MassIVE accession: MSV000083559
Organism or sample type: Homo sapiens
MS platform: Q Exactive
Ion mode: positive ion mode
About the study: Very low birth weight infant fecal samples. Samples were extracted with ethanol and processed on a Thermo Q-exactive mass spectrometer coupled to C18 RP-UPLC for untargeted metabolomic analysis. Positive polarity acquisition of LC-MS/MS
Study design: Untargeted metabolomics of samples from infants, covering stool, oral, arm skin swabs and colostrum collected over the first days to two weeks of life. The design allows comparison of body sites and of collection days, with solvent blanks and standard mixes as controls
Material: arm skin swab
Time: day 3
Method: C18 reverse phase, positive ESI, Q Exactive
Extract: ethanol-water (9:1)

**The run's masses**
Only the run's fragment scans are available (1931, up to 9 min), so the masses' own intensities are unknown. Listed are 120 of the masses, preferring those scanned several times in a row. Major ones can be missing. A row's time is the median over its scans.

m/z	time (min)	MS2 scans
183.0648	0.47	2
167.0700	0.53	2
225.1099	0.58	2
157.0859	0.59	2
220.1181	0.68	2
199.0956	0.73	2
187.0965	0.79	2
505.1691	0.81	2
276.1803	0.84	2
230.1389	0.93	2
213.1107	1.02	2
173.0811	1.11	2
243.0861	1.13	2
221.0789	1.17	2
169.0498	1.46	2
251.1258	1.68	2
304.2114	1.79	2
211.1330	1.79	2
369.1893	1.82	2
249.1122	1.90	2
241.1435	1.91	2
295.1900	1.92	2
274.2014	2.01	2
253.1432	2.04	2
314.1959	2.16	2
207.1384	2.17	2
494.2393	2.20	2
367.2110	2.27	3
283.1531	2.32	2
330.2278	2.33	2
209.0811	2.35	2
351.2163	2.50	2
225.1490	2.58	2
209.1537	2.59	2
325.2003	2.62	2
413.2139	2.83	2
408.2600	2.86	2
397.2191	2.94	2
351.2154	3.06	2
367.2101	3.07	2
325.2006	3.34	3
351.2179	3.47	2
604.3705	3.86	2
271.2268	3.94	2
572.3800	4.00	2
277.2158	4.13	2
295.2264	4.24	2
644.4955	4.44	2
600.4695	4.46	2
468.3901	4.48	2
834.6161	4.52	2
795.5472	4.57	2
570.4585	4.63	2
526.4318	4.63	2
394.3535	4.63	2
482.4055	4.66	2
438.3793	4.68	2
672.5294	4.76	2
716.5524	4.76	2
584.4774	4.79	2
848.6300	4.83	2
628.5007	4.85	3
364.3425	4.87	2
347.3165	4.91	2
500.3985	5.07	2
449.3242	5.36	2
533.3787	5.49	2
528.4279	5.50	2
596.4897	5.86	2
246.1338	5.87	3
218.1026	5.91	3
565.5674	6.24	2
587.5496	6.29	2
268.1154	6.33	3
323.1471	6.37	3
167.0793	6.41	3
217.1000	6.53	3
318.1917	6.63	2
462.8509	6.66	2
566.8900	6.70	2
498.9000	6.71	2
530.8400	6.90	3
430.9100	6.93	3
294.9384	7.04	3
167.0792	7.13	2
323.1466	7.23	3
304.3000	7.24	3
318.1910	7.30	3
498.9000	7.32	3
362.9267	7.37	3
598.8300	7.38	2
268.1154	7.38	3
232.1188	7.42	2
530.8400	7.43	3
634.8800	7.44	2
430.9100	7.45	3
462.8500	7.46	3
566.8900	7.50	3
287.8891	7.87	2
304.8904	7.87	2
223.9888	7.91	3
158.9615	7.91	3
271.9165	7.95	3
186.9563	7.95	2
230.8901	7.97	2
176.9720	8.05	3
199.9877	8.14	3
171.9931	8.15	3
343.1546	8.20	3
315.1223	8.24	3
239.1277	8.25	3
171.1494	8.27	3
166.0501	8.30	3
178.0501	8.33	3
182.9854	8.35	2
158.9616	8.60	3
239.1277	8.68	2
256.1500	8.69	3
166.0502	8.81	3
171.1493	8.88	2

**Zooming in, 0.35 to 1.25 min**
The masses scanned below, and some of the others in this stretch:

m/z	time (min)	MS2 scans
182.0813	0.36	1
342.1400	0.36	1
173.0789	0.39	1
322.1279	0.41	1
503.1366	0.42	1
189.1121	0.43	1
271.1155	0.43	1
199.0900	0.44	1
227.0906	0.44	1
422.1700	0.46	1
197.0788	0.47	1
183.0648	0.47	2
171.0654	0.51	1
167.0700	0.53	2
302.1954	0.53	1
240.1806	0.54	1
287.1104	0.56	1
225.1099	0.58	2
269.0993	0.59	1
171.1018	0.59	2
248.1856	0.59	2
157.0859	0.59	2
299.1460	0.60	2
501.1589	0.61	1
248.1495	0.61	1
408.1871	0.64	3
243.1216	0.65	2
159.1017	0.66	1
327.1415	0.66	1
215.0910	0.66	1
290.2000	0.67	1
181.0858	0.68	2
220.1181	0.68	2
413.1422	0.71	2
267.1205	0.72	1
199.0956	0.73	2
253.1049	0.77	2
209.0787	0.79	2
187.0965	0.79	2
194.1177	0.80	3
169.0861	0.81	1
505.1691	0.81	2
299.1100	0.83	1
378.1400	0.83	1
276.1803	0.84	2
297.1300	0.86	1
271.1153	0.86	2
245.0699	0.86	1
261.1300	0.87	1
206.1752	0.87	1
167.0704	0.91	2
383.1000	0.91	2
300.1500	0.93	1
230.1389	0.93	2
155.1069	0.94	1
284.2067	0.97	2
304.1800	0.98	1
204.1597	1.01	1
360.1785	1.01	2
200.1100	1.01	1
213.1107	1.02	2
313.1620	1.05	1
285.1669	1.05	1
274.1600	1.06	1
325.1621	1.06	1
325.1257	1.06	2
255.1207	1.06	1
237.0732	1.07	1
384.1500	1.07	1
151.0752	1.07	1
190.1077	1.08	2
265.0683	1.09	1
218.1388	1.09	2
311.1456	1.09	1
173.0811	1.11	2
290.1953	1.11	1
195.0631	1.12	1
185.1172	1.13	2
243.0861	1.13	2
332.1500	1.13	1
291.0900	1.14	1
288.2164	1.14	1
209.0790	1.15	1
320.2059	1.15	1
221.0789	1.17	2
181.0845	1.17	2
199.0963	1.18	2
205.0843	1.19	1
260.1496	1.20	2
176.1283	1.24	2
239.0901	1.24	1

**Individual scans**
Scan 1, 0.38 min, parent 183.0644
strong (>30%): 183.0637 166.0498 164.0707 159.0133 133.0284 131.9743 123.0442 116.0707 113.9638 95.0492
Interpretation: Losses from the precursor: C2H4O2 to 123.0442. No formula scored well. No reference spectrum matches.

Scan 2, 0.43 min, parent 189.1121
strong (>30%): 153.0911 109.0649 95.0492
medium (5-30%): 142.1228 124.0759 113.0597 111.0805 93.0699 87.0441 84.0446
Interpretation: Ion C9H17O4+, likely [M+H]+ of C9H16O4; structure open. Estimated probability 0.81.
Peaks:
87.0441: C4H7O2+
93.0699: C7H9+
95.0492: C6H7O+
109.0649: C7H9O+
111.0805: C7H11O+ loss of C2H6O3
113.0597: C6H9O2+ loss of C3H8O2
153.0911: C9H13O2+ loss of 2 H2O

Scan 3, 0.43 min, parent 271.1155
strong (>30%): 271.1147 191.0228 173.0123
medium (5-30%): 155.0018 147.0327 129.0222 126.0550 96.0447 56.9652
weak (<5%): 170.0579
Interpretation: Reads as inorganic or metal-containing ion. This scan alone may not settle the call. Estimated probability 0.78.

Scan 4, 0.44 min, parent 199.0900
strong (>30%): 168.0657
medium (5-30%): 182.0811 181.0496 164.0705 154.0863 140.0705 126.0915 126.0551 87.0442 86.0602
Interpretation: Fragments with one fitting formula: 86.0602 C4H8NO+. No formula scored well. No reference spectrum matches.

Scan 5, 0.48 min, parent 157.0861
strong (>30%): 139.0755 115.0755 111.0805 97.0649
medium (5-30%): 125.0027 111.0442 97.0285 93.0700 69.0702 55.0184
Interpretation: Composition C8H13O3+; not identified further. Estimated probability 1.00.
Peaks:
55.0184: C3H3O+
69.0702: C5H9+ loss of C3H4O3
93.0700: C7H9+ loss of CH2O2 + H2O
97.0285: C5H5O2+ loss of C3H8O
97.0649: C6H9O+ loss of C2H4O2
111.0442: C6H7O2+ loss of C2H6O
111.0805: C7H11O+ loss of CH2O2
115.0755: C6H11O2+ loss of C2H2O
139.0755: C8H11O2+ loss of H2O

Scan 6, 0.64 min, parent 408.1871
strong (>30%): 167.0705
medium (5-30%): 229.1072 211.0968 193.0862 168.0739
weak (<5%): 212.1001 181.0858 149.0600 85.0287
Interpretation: [M+NH4]+ of C17H26O10; a weak lead is COc1cc(CC(O)CO)cc(OC)c1OC1OC(CO)C(O)C(O)C1O or something close to it. Estimated probability 0.53.
Peaks:
167.0705: C9H11O3+
193.0862: C11H13O3+
211.0968: C11H15O4+
229.1072: C11H17O5+

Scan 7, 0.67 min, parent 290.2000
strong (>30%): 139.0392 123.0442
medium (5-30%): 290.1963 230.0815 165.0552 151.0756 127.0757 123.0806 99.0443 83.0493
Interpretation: No formula scored well. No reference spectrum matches.

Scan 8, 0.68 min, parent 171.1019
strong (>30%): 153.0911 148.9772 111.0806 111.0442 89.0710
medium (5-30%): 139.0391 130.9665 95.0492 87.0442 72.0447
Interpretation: Composition C9H15O3+; not identified further. Estimated probability 1.00.
Peaks:
87.0442: C4H7O2+ loss of C5H8O
95.0492: C6H7O+ loss of C3H8O2
111.0442: C6H7O2+ loss of C3H8O
111.0806: C7H11O+ loss of C2H4O2
153.0911: C9H13O2+ loss of H2O

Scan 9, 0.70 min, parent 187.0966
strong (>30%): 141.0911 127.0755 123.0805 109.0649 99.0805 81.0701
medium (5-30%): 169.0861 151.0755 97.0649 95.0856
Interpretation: Composition C9H15O4+; not identified further. Estimated probability 1.00.
Peaks:
81.0701: C6H9+
95.0856: C7H11+ loss of C2H4O4
97.0649: C6H9O+ loss of C3H6O3
99.0805: C6H11O+ loss of C3H4O3
109.0649: C7H9O+ loss of C2H6O3
127.0755: C7H11O2+ loss of C2H4O2
141.0911: C8H13O2+ loss of CH2O2
151.0755: C9H11O2+ loss of 2 H2O
169.0861: C9H13O3+ loss of H2O

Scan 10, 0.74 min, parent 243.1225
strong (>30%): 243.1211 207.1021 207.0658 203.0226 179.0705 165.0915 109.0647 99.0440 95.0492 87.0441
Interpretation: Composition C12H19O5+; not identified further. Estimated probability 0.91.
Peaks:
87.0441: C4H7O2+
95.0492: C6H7O+
99.0440: C5H7O2+
109.0647: C7H9O+
165.0915: C10H13O2+ loss of C2H6O3
179.0705: C10H11O3+
207.1021: C12H15O3+ loss of 2 H2O
243.1211: C12H19O5+ precursor

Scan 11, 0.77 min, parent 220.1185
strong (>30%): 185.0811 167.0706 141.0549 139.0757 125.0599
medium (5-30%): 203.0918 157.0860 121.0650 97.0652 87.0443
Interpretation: Ion C9H18NO5+, likely [M+NH4]+ of C9H14O5; structure open. Estimated probability 0.98.
Peaks:
87.0443: C4H7O2+
97.0652: C6H9O+
121.0650: C8H9O+
125.0599: C7H9O2+
139.0757: C8H11O2+
141.0549: C7H9O3+
157.0860: C8H13O3+ loss of CH5NO2
167.0706: C9H11O3+ loss of 2 H2O + NH3
185.0811: C9H13O4+ loss of H2O + NH3
203.0918: C9H15O5+ loss of NH3

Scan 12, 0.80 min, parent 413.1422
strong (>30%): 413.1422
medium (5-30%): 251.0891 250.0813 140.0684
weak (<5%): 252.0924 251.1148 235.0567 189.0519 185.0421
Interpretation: Elutes with scan 6, and together they fit one molecule, C17H26O10, as [M+NH4]+ there and [M+Na]+ here. The ion is then C17H26NaO10+.
Possible structures for C17H26O10 [M+Na]+ (probability):
COc1cc(CC(O)CO)cc(OC)c1OC1OC(CO)C(O)C(O)C1O 48%
other 52%
Peaks:
185.0421: C6H10NaO5+
189.0519: C9H10NaO3+
250.0813: C11H15NaO5+•
251.0891: C11H16NaO5+
413.1422: C17H26NaO10+ precursor

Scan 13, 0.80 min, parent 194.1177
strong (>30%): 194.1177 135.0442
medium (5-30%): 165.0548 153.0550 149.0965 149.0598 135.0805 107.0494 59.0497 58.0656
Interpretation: Composition C11H16NO2+; not identified further. Estimated probability 0.98.
Peaks:
58.0656: C3H8N+
59.0497: C3H7O+
107.0494: C7H7O+ loss of C4H9NO
135.0442: C8H7O2+ loss of C3H9N
149.0598: C9H9O2+ loss of C2H7N
149.0965: C10H13O+ loss of CH3NO
194.1177: C11H16NO2+ precursor

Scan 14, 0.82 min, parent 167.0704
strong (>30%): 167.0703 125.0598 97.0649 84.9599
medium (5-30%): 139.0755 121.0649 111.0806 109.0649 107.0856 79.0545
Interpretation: Composition C9H11O3+; not identified further. Estimated probability 1.00.
Peaks:
79.0545: C6H7+ loss of C3H4O3
97.0649: C6H9O+ loss of C3H2O2
109.0649: C7H9O+ loss of C2H2O2
111.0806: C7H11O+ loss of C2O2
121.0649: C8H9O+ loss of CH2O2
125.0598: C7H9O2+ loss of C2H2O
139.0755: C8H11O2+ loss of CO
167.0703: C9H11O3+ precursor

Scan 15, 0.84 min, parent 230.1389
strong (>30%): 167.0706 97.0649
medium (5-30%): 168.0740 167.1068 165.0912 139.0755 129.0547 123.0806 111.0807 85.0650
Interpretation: Ion C11H20NO4+, likely [M+NH4]+ of C11H16O4; structure open. Estimated probability 0.98.
Peaks:
85.0650: C5H9O+
97.0649: C6H9O+
111.0807: C7H11O+
129.0547: C6H9O3+
139.0755: C8H11O2+ loss of C3H9NO2
165.0912: C10H13O2+
167.0706: C9H11O3+
167.1068: C10H15O2+ loss of CH5NO2

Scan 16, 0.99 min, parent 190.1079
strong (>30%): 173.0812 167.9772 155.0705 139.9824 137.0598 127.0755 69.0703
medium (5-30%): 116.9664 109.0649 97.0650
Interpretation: Ion C8H16NO4+, likely [M+NH4]+ of C8H12O4; structure open. Estimated probability 0.96.
Peaks:
69.0703: C5H9+
97.0650: C6H9O+ loss of C2H7NO3
109.0649: C7H9O+
127.0755: C7H11O2+ loss of CH5NO2
137.0598: C8H9O2+ loss of 2 H2O + NH3
155.0705: C8H11O3+ loss of H2O + NH3
173.0812: C8H13O4+ loss of NH3

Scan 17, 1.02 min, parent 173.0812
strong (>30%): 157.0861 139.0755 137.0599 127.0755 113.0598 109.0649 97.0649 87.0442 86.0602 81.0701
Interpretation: Appears at about the same time as scan 16, and the two masses fit one molecule, C8H12O4, as [M+NH4]+ there and [M+H]+ here. So this ion is probably C8H13O4+.
Peaks:
81.0701: C6H9+ loss of C2H4O4
87.0442: C4H7O2+ loss of C4H6O2
97.0649: C6H9O+ loss of C2H4O3
109.0649: C7H9O+ loss of CH2O2 + H2O
113.0598: C6H9O2+ loss of C2H4O2
127.0755: C7H11O2+ loss of CH2O2
137.0599: C8H9O2+ loss of 2 H2O

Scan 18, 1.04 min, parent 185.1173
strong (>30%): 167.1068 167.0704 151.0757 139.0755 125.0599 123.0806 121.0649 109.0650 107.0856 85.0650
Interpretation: Ion C10H17O3+, likely [M+H]+ of C10H16O3; structure open. Estimated probability 0.94.
Peaks:
85.0650: C5H9O+
107.0856: C8H11+ loss of C2H6O3
109.0650: C7H9O+ loss of C3H8O2
121.0649: C8H9O+
125.0599: C7H9O2+ loss of C3H8O
139.0755: C8H11O2+ loss of C2H6O
151.0757: C9H11O2+
167.1068: C10H15O2+ loss of H2O

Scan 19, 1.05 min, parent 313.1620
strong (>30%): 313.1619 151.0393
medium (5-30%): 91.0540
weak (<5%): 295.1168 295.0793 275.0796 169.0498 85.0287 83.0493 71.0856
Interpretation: Ion C14H26NaO6+, likely [M+Na]+ of C14H26O6; structure open. Estimated probability 0.80.
Peaks:
71.0856: C5H11+
83.0493: C5H7O+
85.0287: C4H5O2+
91.0540: C7H7+
151.0393: C8H7O3+
169.0498: C8H9O4+
313.1619: C14H26NaO6+ precursor

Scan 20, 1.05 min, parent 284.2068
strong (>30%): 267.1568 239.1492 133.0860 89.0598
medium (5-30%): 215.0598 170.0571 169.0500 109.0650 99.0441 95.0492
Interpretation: Ion C12H30NO6+, likely [M+NH4]+ of C12H26O6; structure open. Estimated probability 0.80.
Possible structures for C12H26O6 [M+NH4]+ (probability):
3,6,9,12,15-Pentaoxaheptadecan-1-ol, CCOCCOCCOCCOCCOCCO 30%
other 70%
Peaks:
89.0598: C4H9O2+
95.0492: C6H7O+
99.0441: C5H7O2+
109.0650: C7H9O+
133.0860: C6H13O3+
239.1492: C10H23O6+ loss of C2H7N

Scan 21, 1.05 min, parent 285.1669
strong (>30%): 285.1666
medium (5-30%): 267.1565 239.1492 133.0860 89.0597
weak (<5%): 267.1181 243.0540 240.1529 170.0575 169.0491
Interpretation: Losses from the precursor: H2O to 267.1565. Fragments with one fitting formula: 89.0597 C4H9O2+. Often a marker: 89.0597 (polyethylene glycol unit); isomers are possible. No formula scored well. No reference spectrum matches.

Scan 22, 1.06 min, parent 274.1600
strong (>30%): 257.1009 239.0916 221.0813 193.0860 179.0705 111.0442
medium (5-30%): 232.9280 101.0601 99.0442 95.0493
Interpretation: No formula scored well. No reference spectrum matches.

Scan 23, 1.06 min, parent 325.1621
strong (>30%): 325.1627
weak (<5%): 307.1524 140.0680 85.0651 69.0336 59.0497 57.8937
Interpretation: Best ion formula, uncertain: C15H26NaO6+. Estimated probability 0.52.
Peaks:
59.0497: C3H7O+
69.0336: C4H5O+
85.0651: C5H9O+
307.1524: C15H24NaO5+ loss of H2O
325.1627: C15H26NaO6+ precursor

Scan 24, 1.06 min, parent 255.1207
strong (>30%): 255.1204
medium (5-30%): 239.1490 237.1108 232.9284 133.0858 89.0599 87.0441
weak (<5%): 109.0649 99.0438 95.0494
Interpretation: Best ion formula, uncertain: C11H20NaO5+. This scan alone may not settle the call. Estimated probability 0.74.
Peaks:
87.0441: C4H7O2+
89.0599: C4H9O2+
95.0494: C6H7O+
99.0438: C5H7O2+
109.0649: C7H9O+
133.0858: C6H13O3+
237.1108: C11H18NaO4+ loss of H2O
255.1204: C11H20NaO5+ precursor

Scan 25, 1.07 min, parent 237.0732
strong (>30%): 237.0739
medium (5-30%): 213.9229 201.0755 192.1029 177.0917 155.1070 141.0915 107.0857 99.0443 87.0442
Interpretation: Best ion formula, uncertain: C10H14NaO5+. Estimated probability 0.58.
Possible structures for C10H14O5 [M+Na]+ (probability):
2-(1-ethoxycarbonyl-2-oxocyclopentyl)acetic acid, CCOC(=O)C1(CC(=O)O)CCCC1=O 18%
dimethyl 2-oxocyclohexane-1,3-dicarboxylate, COC(=O)C1CCCC(C(=O)OC)C1=O 6%
dimethyl 2-oxocyclohexane-1,1-dicarboxylate, COC(=O)C1(C(=O)OC)CCCCC1=O 4%
other 72%
Peaks:
87.0442: C4H7O2+
99.0443: C5H7O2+
107.0857: C8H11+
141.0915: C8H13O2+ loss of C2HNaO3
201.0755: C9H13O5+ loss of CHNa
237.0739: C10H14NaO5+ precursor

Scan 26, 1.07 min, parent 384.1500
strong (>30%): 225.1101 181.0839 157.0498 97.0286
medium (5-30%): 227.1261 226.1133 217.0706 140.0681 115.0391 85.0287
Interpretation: Ion C14H26NO11+, likely [M+NH4]+ of C14H22O11; structure open. Estimated probability 0.90.
Peaks:
85.0287: C4H5O2+
97.0286: C5H5O2+
115.0391: C5H7O3+
157.0498: C7H9O4+
217.0706: C9H13O6+

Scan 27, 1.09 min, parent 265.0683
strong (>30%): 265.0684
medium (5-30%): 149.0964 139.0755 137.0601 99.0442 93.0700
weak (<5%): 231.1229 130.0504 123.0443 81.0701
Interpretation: Best ion formula, uncertain: C11H14NaO6+. Estimated probability 0.63.
Peaks:
81.0701: C6H9+
93.0700: C7H9+
99.0442: C5H7O2+
123.0443: C7H7O2+
137.0601: C8H9O2+
139.0755: C8H11O2+
265.0684: C11H14NaO6+ precursor

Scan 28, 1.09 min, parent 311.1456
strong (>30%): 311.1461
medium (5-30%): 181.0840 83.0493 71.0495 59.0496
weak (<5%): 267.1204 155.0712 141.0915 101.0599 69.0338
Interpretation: Best ion formula, uncertain: C14H24NaO6+. Estimated probability 0.64.
Possible structures for C14H24O6 [M+Na]+ (probability):
oscr#13, CC1OC(OCCCCCC=CC(=O)O)C(O)CC1O 11%
ascr#13, CC(CCCC=CC(=O)O)OC1OC(C)C(O)CC1O 4%
other 85%
Peaks:
59.0496: C3H7O+
69.0338: C4H5O+
71.0495: C4H7O+
83.0493: C5H7O+
101.0599: C5H9O2+
141.0915: C8H13O2+
155.0712: C8H11O3+
181.0840: C8H14NaO3+
267.1204: C12H20NaO5+ loss of C2H4O
311.1461: C14H24NaO6+ precursor

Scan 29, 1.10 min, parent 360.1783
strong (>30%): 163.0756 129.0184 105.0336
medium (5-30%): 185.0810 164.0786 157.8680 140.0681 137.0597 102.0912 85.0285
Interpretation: Ion C20H26NO5+, likely [M+NH4]+ of C20H22O5; structure open. Estimated probability 0.90.
Peaks:
85.0285: C4H5O2+
105.0336: C7H5O+
129.0184: C5H5O4+
137.0597: C8H9O2+
163.0756: C10H11O2+
185.0810: C9H13O4+

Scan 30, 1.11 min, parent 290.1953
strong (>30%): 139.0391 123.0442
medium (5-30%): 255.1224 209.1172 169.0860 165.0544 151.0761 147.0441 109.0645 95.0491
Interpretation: Best ion formula, uncertain: C14H28NO5+. This scan alone may not settle the call. Estimated probability 0.80.
Peaks:
95.0491: C6H7O+
109.0645: C7H9O+
123.0442: C7H7O2+
139.0391: C7H7O3+
147.0441: C9H7O2+
151.0761: C9H11O2+
209.1172: C12H17O3+

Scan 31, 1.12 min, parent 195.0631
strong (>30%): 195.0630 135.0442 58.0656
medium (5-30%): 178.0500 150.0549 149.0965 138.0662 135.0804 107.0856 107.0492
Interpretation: Appears at about the same time as scan 16, and together they fit one molecule, C8H12O4, as [M+NH4]+ there and [M+Na]+ here. The ion is then C8H12NaO4+.
Peaks:
107.0492: C7H7O+
135.0442: C8H7O2+
195.0630: C8H12NaO4+ precursor

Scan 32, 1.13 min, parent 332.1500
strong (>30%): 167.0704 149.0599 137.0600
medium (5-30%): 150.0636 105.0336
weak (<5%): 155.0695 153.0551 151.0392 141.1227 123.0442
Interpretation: [M+NH4]+ of C18H18O5; best candidate, uncertain: Diethylene glycol dibenzoate, O=C(OCCOCCOC(=O)c1ccccc1)c1ccccc1. Estimated probability 0.66. Class: Benzene and substituted derivatives.
Possible structures for C18H18O5 [M+NH4]+ (probability):
Diethylene glycol dibenzoate, O=C(OCCOCCOC(=O)c1ccccc1)c1ccccc1 66%
other 34%
Peaks:
105.0336: C7H5O+
137.0600: C8H9O2+
149.0599: C9H9O2+
167.0704: C9H11O3+

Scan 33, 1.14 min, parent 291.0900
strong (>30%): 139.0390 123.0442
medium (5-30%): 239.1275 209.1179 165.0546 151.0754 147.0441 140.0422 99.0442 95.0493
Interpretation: Formula candidates: C12H19O6S+, score 0.43. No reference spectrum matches.

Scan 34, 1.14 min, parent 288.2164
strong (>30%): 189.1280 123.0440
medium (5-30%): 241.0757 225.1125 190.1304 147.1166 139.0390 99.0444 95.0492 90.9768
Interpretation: Best ion formula, uncertain: C15H30NO4+. Estimated probability 0.62.
Peaks:
95.0492: C6H7O+
99.0444: C5H7O2+
123.0440: C7H7O2+
139.0390: C7H7O3+
147.1166: C11H15+
189.1280: C13H17O+

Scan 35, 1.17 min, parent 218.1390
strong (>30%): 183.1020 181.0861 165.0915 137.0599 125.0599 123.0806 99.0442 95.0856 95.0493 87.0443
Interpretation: Composition C10H20NO4+; not identified further. Estimated probability 0.93.
Peaks:
87.0443: C4H7O2+
95.0493: C6H7O+
95.0856: C7H11+
99.0442: C5H7O2+
125.0599: C7H9O2+
137.0599: C8H9O2+
165.0915: C10H13O2+ loss of 2 H2O + NH3
183.1020: C10H15O3+ loss of H2O + NH3

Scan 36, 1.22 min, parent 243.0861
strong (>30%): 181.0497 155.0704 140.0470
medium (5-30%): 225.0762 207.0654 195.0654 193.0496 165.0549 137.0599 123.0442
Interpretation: Ion C11H15O6+, likely [M+H]+ of C11H14O6; structure open. Estimated probability 0.98. Class: Organooxygen compounds.
Possible structures for C11H14O6 [M+H]+ (probability):
2,3-dihydroxy-1-(4-hydroxy-3,5-dimethoxyphenyl)propan-1-one, COc1cc(C(=O)C(O)CO)cc(OC)c1O 48%
methyl 2-hydroxy-2-(4-hydroxy-3,5-dimethoxyphenyl)acetate, COC(=O)C(O)c1cc(OC)c(O)c(OC)c1 4%
other 48%
Peaks:
123.0442: C7H7O2+
137.0599: C8H9O2+
140.0470: C7H8O3+•
155.0704: C8H11O3+ loss of C3H4O3
165.0549: C9H9O3+ loss of C2H6O3
181.0497: C9H9O4+ loss of C2H6O2
193.0496: C10H9O4+
195.0654: C10H11O4+ loss of CH4O2
207.0654: C11H11O4+ loss of 2 H2O
225.0762: C11H13O5+ loss of H2O

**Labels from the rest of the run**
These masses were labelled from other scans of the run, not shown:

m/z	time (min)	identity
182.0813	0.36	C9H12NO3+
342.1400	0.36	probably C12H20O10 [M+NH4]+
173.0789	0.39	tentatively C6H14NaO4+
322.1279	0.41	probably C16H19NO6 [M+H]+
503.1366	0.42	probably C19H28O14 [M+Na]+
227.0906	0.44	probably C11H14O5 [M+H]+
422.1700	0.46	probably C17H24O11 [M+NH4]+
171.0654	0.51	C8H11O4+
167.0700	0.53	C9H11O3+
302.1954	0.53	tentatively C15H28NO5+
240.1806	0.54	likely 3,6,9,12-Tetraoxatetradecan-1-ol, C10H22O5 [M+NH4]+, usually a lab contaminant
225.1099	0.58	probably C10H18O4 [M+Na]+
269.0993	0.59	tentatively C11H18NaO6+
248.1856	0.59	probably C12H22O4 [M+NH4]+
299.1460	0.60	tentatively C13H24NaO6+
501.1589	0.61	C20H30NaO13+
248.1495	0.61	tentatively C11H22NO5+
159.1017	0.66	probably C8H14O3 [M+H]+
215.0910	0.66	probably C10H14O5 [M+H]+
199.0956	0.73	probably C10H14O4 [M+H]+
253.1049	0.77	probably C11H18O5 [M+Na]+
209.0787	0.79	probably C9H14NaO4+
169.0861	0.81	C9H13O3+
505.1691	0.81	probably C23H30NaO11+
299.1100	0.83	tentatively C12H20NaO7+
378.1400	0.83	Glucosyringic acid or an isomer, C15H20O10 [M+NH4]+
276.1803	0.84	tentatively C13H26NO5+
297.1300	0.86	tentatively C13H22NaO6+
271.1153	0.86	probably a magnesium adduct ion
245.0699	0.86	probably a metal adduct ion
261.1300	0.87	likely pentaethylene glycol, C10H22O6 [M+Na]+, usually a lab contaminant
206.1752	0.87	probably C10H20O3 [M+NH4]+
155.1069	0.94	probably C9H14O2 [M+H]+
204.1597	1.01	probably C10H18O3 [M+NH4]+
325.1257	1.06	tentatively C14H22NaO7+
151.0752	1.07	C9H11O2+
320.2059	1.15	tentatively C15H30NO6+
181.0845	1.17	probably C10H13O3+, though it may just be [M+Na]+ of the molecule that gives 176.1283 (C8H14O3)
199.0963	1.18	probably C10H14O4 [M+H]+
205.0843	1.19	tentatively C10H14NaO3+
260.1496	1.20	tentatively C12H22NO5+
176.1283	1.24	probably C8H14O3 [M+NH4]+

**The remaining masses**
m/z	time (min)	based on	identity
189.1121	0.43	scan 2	probably C9H16O4 [M+H]+
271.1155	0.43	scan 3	probably an inorganic or metal-containing ion
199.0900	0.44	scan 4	unknown
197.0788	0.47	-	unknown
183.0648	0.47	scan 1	unknown
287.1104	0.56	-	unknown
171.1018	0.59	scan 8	C9H15O3+
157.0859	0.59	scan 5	C8H13O3+
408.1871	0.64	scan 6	tentatively COc1cc(CC(O)CO)cc(OC)c1OC1OC(CO)C(O)C(O)C1O or an isomer, C17H26O10 [M+NH4]+
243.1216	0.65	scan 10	C12H19O5+
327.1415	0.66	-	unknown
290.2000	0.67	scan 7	unknown
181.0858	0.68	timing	probably [M+H-H2O]+ of the molecule that gives 199.0956 (C10H14O4)
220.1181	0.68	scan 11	probably C9H14O5 [M+NH4]+
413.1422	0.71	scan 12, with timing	probably [M+Na]+ of the molecule that gives 408.1871 (tentatively COc1cc(CC(O)CO)cc(OC)c1OC1OC(CO)C(O)C(O)C1O or an isomer)
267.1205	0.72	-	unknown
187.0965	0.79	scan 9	C9H15O4+
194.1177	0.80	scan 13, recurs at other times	C11H16NO2+ (perhaps background, or a peak's tail)
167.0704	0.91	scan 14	C9H11O3+
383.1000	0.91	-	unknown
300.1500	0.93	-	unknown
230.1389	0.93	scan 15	probably C11H16O4 [M+NH4]+
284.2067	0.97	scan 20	probably C12H26O6 [M+NH4]+
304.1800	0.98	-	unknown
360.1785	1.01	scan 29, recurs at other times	probably C20H22O5 [M+NH4]+ (perhaps background, or a peak's tail)
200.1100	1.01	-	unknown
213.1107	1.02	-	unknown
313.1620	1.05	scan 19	probably C14H26O6 [M+Na]+
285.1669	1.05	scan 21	unknown
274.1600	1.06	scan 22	unknown
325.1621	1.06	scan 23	tentatively C15H26NaO6+
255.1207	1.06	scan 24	tentatively C11H20NaO5+
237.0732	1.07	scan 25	tentatively C10H14NaO5+
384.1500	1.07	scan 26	probably C14H22O11 [M+NH4]+
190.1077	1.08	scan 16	probably C8H12O4 [M+NH4]+
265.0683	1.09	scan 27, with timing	probably [M+Na]+ of the molecule that gives 243.0861 (C11H14O6)
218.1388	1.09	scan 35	C10H20NO4+
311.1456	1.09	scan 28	tentatively C14H24NaO6+
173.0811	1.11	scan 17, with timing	probably [M+H]+ of the molecule that gives 190.1077 (C8H12O4)
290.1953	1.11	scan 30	tentatively C14H28NO5+
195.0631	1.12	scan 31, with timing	probably [M+Na]+ of the molecule that gives 190.1077 (C8H12O4)
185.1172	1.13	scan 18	probably C10H16O3 [M+H]+
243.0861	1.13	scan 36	probably C11H14O6 [M+H]+
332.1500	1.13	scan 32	tentatively Diethylene glycol dibenzoate, C18H18O5 [M+NH4]+, usually a lab contaminant
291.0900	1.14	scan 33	unknown
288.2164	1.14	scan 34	tentatively C15H30NO4+
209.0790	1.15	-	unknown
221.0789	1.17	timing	probably [M+Na]+ of the molecule that gives 199.0963 (C10H14O4)
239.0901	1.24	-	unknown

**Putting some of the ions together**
- At 0.64 min, 2 masses probably come from one molecule, tentatively COc1cc(CC(O)CO)cc(OC)c1OC1OC(CO)C(O)C(O)C1O or an isomer (C17H26O10): 408.1871 [M+NH4]+ and 413.1422 [M+Na]+.
- At 0.73 min, 2 masses probably come from one molecule, C10H14O4: 199.0956 [M+H]+ and 181.0858 [M+H-H2O]+.
- At 1.08 min, 3 masses probably come from one molecule, C8H12O4: 190.1077 [M+NH4]+, 173.0811 [M+H]+ and 195.0631 [M+Na]+.
- At 1.13 min, 2 masses probably come from one molecule, C11H14O6: 243.0861 [M+H]+ and 265.0683 [M+Na]+.
- At 1.18 min, 2 masses probably come from one molecule, C10H14O4: 199.0963 [M+H]+ and 221.0789 [M+Na]+.